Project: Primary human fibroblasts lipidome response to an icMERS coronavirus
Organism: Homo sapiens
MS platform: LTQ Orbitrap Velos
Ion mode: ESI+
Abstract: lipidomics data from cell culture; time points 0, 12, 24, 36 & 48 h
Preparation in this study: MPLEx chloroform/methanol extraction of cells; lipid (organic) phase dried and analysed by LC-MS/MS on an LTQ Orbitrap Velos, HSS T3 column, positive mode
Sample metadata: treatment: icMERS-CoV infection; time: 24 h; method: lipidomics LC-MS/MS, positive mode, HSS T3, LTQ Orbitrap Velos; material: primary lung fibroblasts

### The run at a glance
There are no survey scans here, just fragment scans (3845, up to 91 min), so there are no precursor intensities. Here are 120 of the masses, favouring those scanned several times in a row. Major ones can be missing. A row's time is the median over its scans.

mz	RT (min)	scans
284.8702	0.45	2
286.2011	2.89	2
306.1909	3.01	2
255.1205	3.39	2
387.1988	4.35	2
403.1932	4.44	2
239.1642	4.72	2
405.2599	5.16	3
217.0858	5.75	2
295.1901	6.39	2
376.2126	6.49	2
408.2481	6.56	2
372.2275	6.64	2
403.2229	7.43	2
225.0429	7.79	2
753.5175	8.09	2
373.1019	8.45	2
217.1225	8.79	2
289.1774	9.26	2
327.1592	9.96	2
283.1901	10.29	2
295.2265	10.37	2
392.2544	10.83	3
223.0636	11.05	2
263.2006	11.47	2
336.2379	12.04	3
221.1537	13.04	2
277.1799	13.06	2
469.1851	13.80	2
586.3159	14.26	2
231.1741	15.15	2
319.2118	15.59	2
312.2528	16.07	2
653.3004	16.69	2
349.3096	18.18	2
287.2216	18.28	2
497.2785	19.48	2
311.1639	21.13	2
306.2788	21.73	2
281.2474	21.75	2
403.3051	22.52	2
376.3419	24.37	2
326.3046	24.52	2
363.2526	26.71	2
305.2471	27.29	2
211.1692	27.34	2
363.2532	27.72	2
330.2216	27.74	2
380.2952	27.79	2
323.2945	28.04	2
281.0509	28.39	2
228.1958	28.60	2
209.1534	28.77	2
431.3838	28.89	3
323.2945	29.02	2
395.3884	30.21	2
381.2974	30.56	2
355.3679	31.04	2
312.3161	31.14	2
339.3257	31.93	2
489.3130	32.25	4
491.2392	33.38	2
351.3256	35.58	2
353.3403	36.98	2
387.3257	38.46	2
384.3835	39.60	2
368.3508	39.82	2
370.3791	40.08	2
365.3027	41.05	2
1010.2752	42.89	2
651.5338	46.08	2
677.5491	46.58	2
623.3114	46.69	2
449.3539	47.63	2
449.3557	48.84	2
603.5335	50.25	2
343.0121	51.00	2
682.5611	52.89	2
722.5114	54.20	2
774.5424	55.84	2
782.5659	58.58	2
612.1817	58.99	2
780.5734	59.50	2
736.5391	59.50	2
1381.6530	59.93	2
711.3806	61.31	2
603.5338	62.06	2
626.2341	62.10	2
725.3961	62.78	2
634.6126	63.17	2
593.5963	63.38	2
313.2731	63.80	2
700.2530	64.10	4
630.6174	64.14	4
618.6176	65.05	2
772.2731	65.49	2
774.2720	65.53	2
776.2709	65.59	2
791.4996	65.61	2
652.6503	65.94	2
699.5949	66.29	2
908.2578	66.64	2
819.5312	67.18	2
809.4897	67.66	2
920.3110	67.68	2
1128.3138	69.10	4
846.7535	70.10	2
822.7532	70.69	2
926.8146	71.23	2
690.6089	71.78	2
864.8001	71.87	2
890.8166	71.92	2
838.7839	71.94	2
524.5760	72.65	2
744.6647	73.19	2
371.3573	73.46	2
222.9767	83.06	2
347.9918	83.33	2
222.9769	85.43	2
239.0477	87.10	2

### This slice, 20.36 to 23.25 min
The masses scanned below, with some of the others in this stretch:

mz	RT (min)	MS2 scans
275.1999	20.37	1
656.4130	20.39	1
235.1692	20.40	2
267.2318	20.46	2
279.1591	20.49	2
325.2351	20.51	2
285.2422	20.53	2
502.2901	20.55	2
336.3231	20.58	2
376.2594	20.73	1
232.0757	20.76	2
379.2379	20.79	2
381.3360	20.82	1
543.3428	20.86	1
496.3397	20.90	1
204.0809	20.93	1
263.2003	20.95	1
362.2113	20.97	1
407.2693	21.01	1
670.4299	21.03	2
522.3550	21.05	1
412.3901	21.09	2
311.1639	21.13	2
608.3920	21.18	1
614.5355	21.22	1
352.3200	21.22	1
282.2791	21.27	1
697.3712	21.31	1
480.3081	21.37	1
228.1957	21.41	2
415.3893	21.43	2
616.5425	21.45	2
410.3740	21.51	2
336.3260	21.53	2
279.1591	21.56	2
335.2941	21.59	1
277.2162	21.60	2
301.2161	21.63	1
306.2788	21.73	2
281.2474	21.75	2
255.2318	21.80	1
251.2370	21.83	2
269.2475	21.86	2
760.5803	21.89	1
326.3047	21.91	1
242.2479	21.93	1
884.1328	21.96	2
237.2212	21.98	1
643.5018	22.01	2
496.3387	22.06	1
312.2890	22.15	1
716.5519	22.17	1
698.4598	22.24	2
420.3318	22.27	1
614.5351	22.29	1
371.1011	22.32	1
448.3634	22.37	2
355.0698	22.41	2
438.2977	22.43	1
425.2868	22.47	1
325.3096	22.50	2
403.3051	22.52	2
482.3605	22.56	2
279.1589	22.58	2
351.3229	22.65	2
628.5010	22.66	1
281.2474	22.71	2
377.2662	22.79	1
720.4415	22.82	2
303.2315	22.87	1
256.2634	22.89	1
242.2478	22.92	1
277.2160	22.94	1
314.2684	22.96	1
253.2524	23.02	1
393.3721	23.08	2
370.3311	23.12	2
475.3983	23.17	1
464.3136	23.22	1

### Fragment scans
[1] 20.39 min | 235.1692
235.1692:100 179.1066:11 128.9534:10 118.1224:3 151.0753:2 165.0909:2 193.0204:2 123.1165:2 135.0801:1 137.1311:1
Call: Best ion formula, uncertain: C15H23O2+.
Peak formulas, by exact mass:
- m/z 235.1692 C15H23O2+ precursor
- m/z 179.1066 C11H15O2+ loss of C4H8
- m/z 165.0909 C10H13O2+ loss of C5H10
- m/z 151.0753 C9H11O2+ loss of C6H12
- m/z 135.0801 C9H11O+
- m/z 123.1165 C9H15+

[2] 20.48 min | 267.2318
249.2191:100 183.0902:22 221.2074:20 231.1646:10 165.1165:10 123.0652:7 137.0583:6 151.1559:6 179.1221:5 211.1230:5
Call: Best ion formula, uncertain: C17H31O2+.

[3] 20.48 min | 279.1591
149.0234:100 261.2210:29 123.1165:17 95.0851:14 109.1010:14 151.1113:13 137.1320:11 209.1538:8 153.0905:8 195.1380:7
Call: Likely formula C16H22O4 ([M+H]+, ion C16H23O4+). Likely class: Benzene and substituted derivatives.
Peak formulas, by exact mass:
- m/z 209.1538 C13H21O2+ loss of C3H2O2
- m/z 195.1380 C12H19O2+ loss of C4H4O2
- m/z 153.0905 C9H13O2+
- m/z 151.1113 C10H15O+
- m/z 149.0234 C8H5O3+
- m/z 137.1320 C10H17+
- m/z 123.1165 C9H15+
- m/z 109.1010 C8H13+
- m/z 95.0851 C7H11+

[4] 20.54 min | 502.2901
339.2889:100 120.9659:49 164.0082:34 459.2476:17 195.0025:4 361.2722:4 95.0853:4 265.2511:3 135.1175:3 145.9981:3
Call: Likely formula C23H46NO7P ([M+Na]+, ion C23H46NNaO7P+). Likely class: Glycerophospholipids.
Peak formulas, by exact mass:
- m/z 459.2476 C21H41NaO7P+ loss of C2H5N
- m/z 361.2722 C21H38NaO3+
- m/z 339.2889 C21H39O3+
- m/z 195.0025 C3H9NaO6P+
- m/z 164.0082 C2H8NNaO4P+

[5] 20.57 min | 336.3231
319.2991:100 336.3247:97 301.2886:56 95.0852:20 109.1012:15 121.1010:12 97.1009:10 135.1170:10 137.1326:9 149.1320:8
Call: By mass alone: 135.1170 C10H15+, 121.1010 C9H13+, 109.1012 C8H13+, 97.1009 C7H13+, 95.0852 C7H11+.

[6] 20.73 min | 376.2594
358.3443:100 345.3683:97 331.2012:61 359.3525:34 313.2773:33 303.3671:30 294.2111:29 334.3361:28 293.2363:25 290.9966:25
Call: Best ion formula, uncertain: C21H34N3O3+. A better scan would help confirm this.

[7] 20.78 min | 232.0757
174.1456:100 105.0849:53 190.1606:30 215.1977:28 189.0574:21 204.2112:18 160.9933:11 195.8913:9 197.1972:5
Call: Ion formula C16H10NO+; adduct and structure open. A better scan would help confirm this. Much of the strong signal is not assigned to this ion.

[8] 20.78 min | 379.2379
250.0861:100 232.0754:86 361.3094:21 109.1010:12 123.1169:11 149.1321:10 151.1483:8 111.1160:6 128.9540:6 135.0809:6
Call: [M+NH4]+ of C24H27NO2; best candidate, uncertain: Octocrylene, CCCCC(CC)COC(=O)C(C#N)=C(c1ccccc1)c1ccccc1. Likely class: Benzene and substituted derivatives.
Candidates for C24H27NO2 [M+NH4]+, with the chance of each:
- Octocrylene, CCCCC(CC)COC(=O)C(C#N)=C(c1ccccc1)c1ccccc1 70%
- octan-2-yl 2-cyano-3,3-diphenylprop-2-enoate, CCCCCCC(C)OC(=O)C(C#N)=C(c1ccccc1)c1ccccc1 14%
- octyl 2-cyano-3,3-diphenylprop-2-enoate, CCCCCCCCOC(=O)C(C#N)=C(c1ccccc1)c1ccccc1 3%
- none of these 13%
Peak formulas, by exact mass:
- m/z 250.0861 C16H12NO2+
- m/z 151.1483 C11H19+
- m/z 149.1321 C11H17+
- m/z 135.0809 C9H11O+
- m/z 123.1169 C9H15+
- m/z 111.1160 C8H15+
- m/z 109.1010 C8H13+

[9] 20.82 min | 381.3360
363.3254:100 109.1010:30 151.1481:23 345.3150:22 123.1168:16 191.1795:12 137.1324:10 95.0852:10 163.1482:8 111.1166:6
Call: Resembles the [M+H]+ spectrum of FA 22:1 (m/z 339.3258); the precursor differs by +C2H2O. So [M+H]+ of C24H44O3. The scaffold is a hypothesis.
Peak formulas, by exact mass:
- m/z 363.3254 C24H43O2+ loss of H2O
- m/z 345.3150 C24H41O+ loss of 2 H2O
- m/z 191.1795 C14H23+
- m/z 163.1482 C12H19+
- m/z 151.1481 C11H19+
- m/z 137.1324 C10H17+
- m/z 123.1168 C9H15+
- m/z 111.1166 C8H15+
- m/z 109.1010 C8H13+
- m/z 95.0852 C7H11+

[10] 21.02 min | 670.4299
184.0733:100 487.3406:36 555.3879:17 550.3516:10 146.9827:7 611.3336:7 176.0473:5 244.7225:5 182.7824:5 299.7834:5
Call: Ranked ion formulas (unconfirmed): C39H60NO8+ 0.39.

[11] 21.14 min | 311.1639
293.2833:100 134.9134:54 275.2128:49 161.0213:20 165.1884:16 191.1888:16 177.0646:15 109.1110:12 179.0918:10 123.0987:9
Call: Ion formula C20H23O3+; adduct and structure open. A better scan would help confirm this. Much of the strong signal is not assigned to this ion.

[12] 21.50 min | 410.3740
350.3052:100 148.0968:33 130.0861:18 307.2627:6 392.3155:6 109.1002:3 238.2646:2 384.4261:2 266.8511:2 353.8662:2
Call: By mass alone: 148.0968 C6H14NO3+, 130.0861 C6H12NO2+.

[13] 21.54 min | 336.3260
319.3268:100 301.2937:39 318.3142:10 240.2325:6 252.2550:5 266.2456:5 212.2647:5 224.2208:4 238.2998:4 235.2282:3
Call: Best ion formula, uncertain: C22H42NO+. Much of the strong signal is not assigned to this ion.

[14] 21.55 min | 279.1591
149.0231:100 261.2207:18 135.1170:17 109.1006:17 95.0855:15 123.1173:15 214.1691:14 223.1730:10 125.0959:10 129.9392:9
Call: Likely formula C16H22O4 ([M+H]+, ion C16H23O4+). Likely class: Benzene and substituted derivatives.
Peak formulas, by exact mass:
- m/z 149.0231 C8H5O3+
- m/z 135.1170 C10H15+
- m/z 125.0959 C8H13O+
- m/z 123.1173 C9H15+
- m/z 109.1006 C8H13+
- m/z 95.0855 C7H11+

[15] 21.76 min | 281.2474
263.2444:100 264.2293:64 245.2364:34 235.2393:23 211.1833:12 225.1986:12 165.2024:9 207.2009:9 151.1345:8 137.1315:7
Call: Best ion formula, uncertain: C18H33O2+. Much of the strong signal is not assigned to this ion.

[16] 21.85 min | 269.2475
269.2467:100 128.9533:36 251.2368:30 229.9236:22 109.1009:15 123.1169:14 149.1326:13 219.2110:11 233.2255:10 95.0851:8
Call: Likely formula C17H32O2 ([M+H]+, ion C17H33O2+).
Peak formulas, by exact mass:
- m/z 269.2467 C17H33O2+ precursor
- m/z 251.2368 C17H31O+ loss of H2O
- m/z 233.2255 C17H29+ loss of 2 H2O
- m/z 219.2110 C16H27+
- m/z 123.1169 C9H15+
- m/z 109.1009 C8H13+
- m/z 95.0851 C7H11+

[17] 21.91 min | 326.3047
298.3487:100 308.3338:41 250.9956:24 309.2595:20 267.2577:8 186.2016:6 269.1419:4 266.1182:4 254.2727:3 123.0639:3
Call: Best ion formula, uncertain: C20H40NO2+. Much of the strong signal is not assigned to this ion.

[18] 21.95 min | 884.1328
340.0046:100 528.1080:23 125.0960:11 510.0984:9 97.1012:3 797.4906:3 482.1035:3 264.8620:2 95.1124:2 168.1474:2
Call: Best ion formula, uncertain: C25H41N7O20P3S+. A better scan would help confirm this.
Peak formulas, by exact mass:
- m/z 125.0960 C8H13O+

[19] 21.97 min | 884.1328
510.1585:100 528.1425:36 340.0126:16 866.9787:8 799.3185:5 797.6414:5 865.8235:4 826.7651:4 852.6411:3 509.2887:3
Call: Best ion formula, uncertain: C25H41N7O20P3S+.

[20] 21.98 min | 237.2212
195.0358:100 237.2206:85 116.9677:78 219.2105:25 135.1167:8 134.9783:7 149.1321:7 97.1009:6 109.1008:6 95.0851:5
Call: Ion formula C16H29O+; adduct and structure open. Much of the strong signal is not assigned to this ion.

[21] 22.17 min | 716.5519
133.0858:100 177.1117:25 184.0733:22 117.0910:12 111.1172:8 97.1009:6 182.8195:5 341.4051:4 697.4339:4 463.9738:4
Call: Likely formula C36H74O12 ([M+NH4]+, ion C36H78NO12+). Likely class: Organooxygen compounds.
Candidates for C36H74O12 [M+NH4]+, with the chance of each:
- CCCCCCCCCCCCCCOCCOCCOCCOCCOCCOCCOCCOCCOCCOCCOCCO 52%
- none of these 48%
Peak formulas, by exact mass:
- m/z 177.1117 C8H17O4+
- m/z 133.0858 C6H13O3+
- m/z 117.0910 C6H13O2+
- m/z 111.1172 C8H15+
- m/z 97.1009 C7H13+

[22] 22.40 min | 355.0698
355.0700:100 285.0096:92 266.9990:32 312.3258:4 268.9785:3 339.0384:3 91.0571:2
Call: Reads as siloxane background ion.

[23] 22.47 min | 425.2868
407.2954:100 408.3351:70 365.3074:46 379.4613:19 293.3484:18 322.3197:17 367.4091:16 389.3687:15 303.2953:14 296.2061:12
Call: Best ion formula, uncertain: C22H42NaO6+. Another ion of the same compound would help confirm this.

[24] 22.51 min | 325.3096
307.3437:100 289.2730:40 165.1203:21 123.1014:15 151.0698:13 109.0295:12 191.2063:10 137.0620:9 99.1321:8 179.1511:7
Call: Ion formula C21H41O2+; adduct and structure open. A better scan would help confirm this. Much of the strong signal is not assigned to this ion.

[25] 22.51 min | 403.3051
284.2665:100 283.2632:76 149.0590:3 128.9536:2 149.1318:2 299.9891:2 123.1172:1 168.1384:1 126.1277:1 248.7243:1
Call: Ion formula C22H43O6+; adduct and structure open. A better scan would help confirm this.

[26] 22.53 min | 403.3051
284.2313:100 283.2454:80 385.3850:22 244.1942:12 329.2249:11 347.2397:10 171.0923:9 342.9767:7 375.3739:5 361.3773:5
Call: Ion formula C22H43O6+; adduct and structure open. A better scan would help confirm this. Much of the strong signal is not assigned to this ion.

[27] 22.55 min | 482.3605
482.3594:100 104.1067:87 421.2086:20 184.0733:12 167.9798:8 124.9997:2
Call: Likely the lipid LPC O-16:0 (C24H52NO6P, [M+H]+).
Peak formulas, by exact mass:
- m/z 482.3594 C24H53NO6P+ precursor
- m/z 184.0733 C5H15NO4P+
- m/z 104.1067 C5H14NO+

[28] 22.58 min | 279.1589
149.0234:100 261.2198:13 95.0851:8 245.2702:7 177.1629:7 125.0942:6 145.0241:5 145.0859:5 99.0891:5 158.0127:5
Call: Likely formula C16H22O4 ([M+H]+, ion C16H23O4+). Likely class: Benzene and substituted derivatives.
Peak formulas, by exact mass:
- m/z 177.1629 C13H21+
- m/z 149.0234 C8H5O3+
- m/z 145.0859 C7H13O3+
- m/z 95.0851 C7H11+

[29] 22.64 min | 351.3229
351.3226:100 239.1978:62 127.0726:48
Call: Likely formula C19H38N6 ([M+H]+, ion C19H39N6+).
Candidates for C19H38N6 [M+H]+, with the chance of each:
- CC(C)(C)CC(C)(C)Nc1nc(N)nc(NC(C)(C)CC(C)(C)C)n1 (in silico) 18%
- none of these 82%
Peak formulas, by exact mass:
- m/z 351.3226 C19H39N6+ precursor
- m/z 239.1978 C11H23N6+

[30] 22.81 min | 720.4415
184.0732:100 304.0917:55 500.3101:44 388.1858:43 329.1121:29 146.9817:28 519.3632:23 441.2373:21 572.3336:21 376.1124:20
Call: Ranked ion formulas (unconfirmed): C36H63N3NaO10+ 0.43.

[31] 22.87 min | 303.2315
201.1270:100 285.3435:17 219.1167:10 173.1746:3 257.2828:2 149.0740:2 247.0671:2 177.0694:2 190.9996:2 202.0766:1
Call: Ion formula C20H31O2+; adduct and structure open.
Peak formulas, by exact mass:
- m/z 201.1270 C14H17O+

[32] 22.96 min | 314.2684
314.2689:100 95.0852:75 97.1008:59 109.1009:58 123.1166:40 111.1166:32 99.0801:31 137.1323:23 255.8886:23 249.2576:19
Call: Likely formula C18H35NO3 ([M+H]+, ion C18H36NO3+).
Peak formulas, by exact mass:
- m/z 314.2689 C18H36NO3+ precursor
- m/z 137.1323 C10H17+
- m/z 123.1166 C9H15+
- m/z 111.1166 C8H15+
- m/z 109.1009 C8H13+
- m/z 99.0801 C6H11O+
- m/z 97.1008 C7H13+
- m/z 95.0852 C7H11+

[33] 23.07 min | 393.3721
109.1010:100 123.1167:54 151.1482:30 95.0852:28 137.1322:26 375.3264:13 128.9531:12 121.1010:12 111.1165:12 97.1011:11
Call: Best ion formula, uncertain: C26H49O2+.
Peak formulas, by exact mass:
- m/z 151.1482 C11H19+
- m/z 137.1322 C10H17+
- m/z 123.1167 C9H15+
- m/z 121.1010 C9H13+
- m/z 111.1165 C8H15+
- m/z 109.1010 C8H13+
- m/z 97.1011 C7H13+
- m/z 95.0852 C7H11+

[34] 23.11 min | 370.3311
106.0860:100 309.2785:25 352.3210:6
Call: Likely the lipid FA 18:1 amide of diethanolamine (C22H43NO3, [M+H]+).
Peak formulas, by exact mass:
- m/z 352.3210 C22H42NO2+ loss of H2O
- m/z 309.2785 C20H37O2+ loss of C2H7NO
- m/z 106.0860 C4H12NO2+

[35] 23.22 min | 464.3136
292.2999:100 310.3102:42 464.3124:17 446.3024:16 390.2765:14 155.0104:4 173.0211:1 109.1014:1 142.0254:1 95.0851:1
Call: Lipid LPE O-18:2 (C23H46NO6P, [M+H]+); chains and positions are not fixed.
Peak formulas, by exact mass:
- m/z 464.3124 C23H47NO6P+ precursor
- m/z 446.3024 C23H45NO5P+ loss of H2O
- m/z 390.2765 C20H41NO4P+ loss of C3H6O2
- m/z 310.3102 C20H40NO+
- m/z 292.2999 C20H38N+
- m/z 155.0104 C3H8O5P+

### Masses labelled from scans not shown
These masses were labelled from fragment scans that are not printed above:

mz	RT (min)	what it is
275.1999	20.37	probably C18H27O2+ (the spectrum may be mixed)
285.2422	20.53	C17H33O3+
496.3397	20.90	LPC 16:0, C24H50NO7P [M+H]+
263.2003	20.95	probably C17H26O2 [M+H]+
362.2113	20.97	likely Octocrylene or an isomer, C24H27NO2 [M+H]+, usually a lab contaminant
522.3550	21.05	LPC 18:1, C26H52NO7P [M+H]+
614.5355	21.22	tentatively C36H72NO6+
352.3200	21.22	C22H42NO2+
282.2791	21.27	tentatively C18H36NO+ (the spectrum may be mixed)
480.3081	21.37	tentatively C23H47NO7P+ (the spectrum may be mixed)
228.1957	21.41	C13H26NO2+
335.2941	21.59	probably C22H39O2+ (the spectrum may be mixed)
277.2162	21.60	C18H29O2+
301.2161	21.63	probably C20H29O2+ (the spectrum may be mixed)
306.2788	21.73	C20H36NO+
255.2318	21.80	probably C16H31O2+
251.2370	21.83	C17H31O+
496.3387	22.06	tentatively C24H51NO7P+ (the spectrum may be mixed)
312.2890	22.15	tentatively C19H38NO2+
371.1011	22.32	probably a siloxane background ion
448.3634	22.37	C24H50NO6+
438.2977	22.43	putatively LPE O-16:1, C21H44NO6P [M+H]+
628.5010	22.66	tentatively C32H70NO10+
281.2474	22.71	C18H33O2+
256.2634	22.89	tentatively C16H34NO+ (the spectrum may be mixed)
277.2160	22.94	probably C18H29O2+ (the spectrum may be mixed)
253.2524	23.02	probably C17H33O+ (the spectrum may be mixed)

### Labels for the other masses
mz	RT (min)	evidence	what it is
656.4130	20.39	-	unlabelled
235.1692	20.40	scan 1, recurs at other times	tentatively C15H23O2+ (perhaps background, or a peak's tail)
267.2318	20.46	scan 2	tentatively C17H31O2+
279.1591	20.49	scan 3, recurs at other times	probably C16H22O4 [M+H]+ (perhaps background, or a peak's tail)
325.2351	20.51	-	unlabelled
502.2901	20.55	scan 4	probably C23H46NO7P [M+Na]+
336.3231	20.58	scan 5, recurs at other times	unlabelled (perhaps background, or a peak's tail)
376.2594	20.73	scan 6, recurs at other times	tentatively C21H34N3O3+ (perhaps background, or a peak's tail)
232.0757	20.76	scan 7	probably C16H10NO+ (the spectrum may be mixed)
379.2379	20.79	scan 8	tentatively Octocrylene, C24H27NO2 [M+NH4]+, usually a lab contaminant
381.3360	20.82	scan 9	probably C24H44O3 [M+H]+
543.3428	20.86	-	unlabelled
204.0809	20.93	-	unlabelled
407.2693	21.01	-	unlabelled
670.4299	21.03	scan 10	unlabelled
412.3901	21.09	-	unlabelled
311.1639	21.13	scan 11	probably C20H23O3+ (the spectrum may be mixed)
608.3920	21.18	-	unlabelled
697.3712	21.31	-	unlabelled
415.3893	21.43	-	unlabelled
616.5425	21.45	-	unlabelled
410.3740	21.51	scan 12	unlabelled
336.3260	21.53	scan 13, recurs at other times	tentatively C22H42NO+ (the spectrum may be mixed) (perhaps background, or a peak's tail)
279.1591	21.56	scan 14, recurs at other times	probably C16H22O4 [M+H]+ (perhaps background, or a peak's tail)
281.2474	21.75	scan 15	tentatively C18H33O2+ (the spectrum may be mixed)
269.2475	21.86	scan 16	probably C17H32O2 [M+H]+
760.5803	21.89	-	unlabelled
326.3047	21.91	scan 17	tentatively C20H40NO2+ (the spectrum may be mixed)
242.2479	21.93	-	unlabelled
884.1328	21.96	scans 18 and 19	tentatively C25H41N7O20P3S+
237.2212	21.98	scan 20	probably C16H29O+ (the spectrum may be mixed)
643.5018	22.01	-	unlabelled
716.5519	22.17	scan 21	probably C36H74O12 [M+NH4]+
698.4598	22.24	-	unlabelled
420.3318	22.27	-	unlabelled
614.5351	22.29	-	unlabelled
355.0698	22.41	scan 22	probably a siloxane background ion
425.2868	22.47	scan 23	tentatively C22H42NaO6+
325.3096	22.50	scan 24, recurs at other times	probably C21H41O2+ (the spectrum may be mixed) (perhaps background, or a peak's tail)
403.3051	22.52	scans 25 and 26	probably C22H43O6+
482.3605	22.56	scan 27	likely LPC O-16:0, C24H52NO6P [M+H]+
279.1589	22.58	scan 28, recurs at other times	probably C16H22O4 [M+H]+ (perhaps background, or a peak's tail)
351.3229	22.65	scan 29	probably C19H38N6 [M+H]+
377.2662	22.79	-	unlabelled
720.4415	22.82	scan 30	unlabelled
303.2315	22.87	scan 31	C20H31O2+
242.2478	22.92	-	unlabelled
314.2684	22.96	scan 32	probably C18H35NO3 [M+H]+
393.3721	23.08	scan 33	tentatively C26H49O2+
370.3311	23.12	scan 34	likely FA 18:1 amide of diethanolamine, C22H43NO3 [M+H]+, usually a lab contaminant
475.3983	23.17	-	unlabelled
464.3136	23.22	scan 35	LPE O-18:2, C23H46NO6P [M+H]+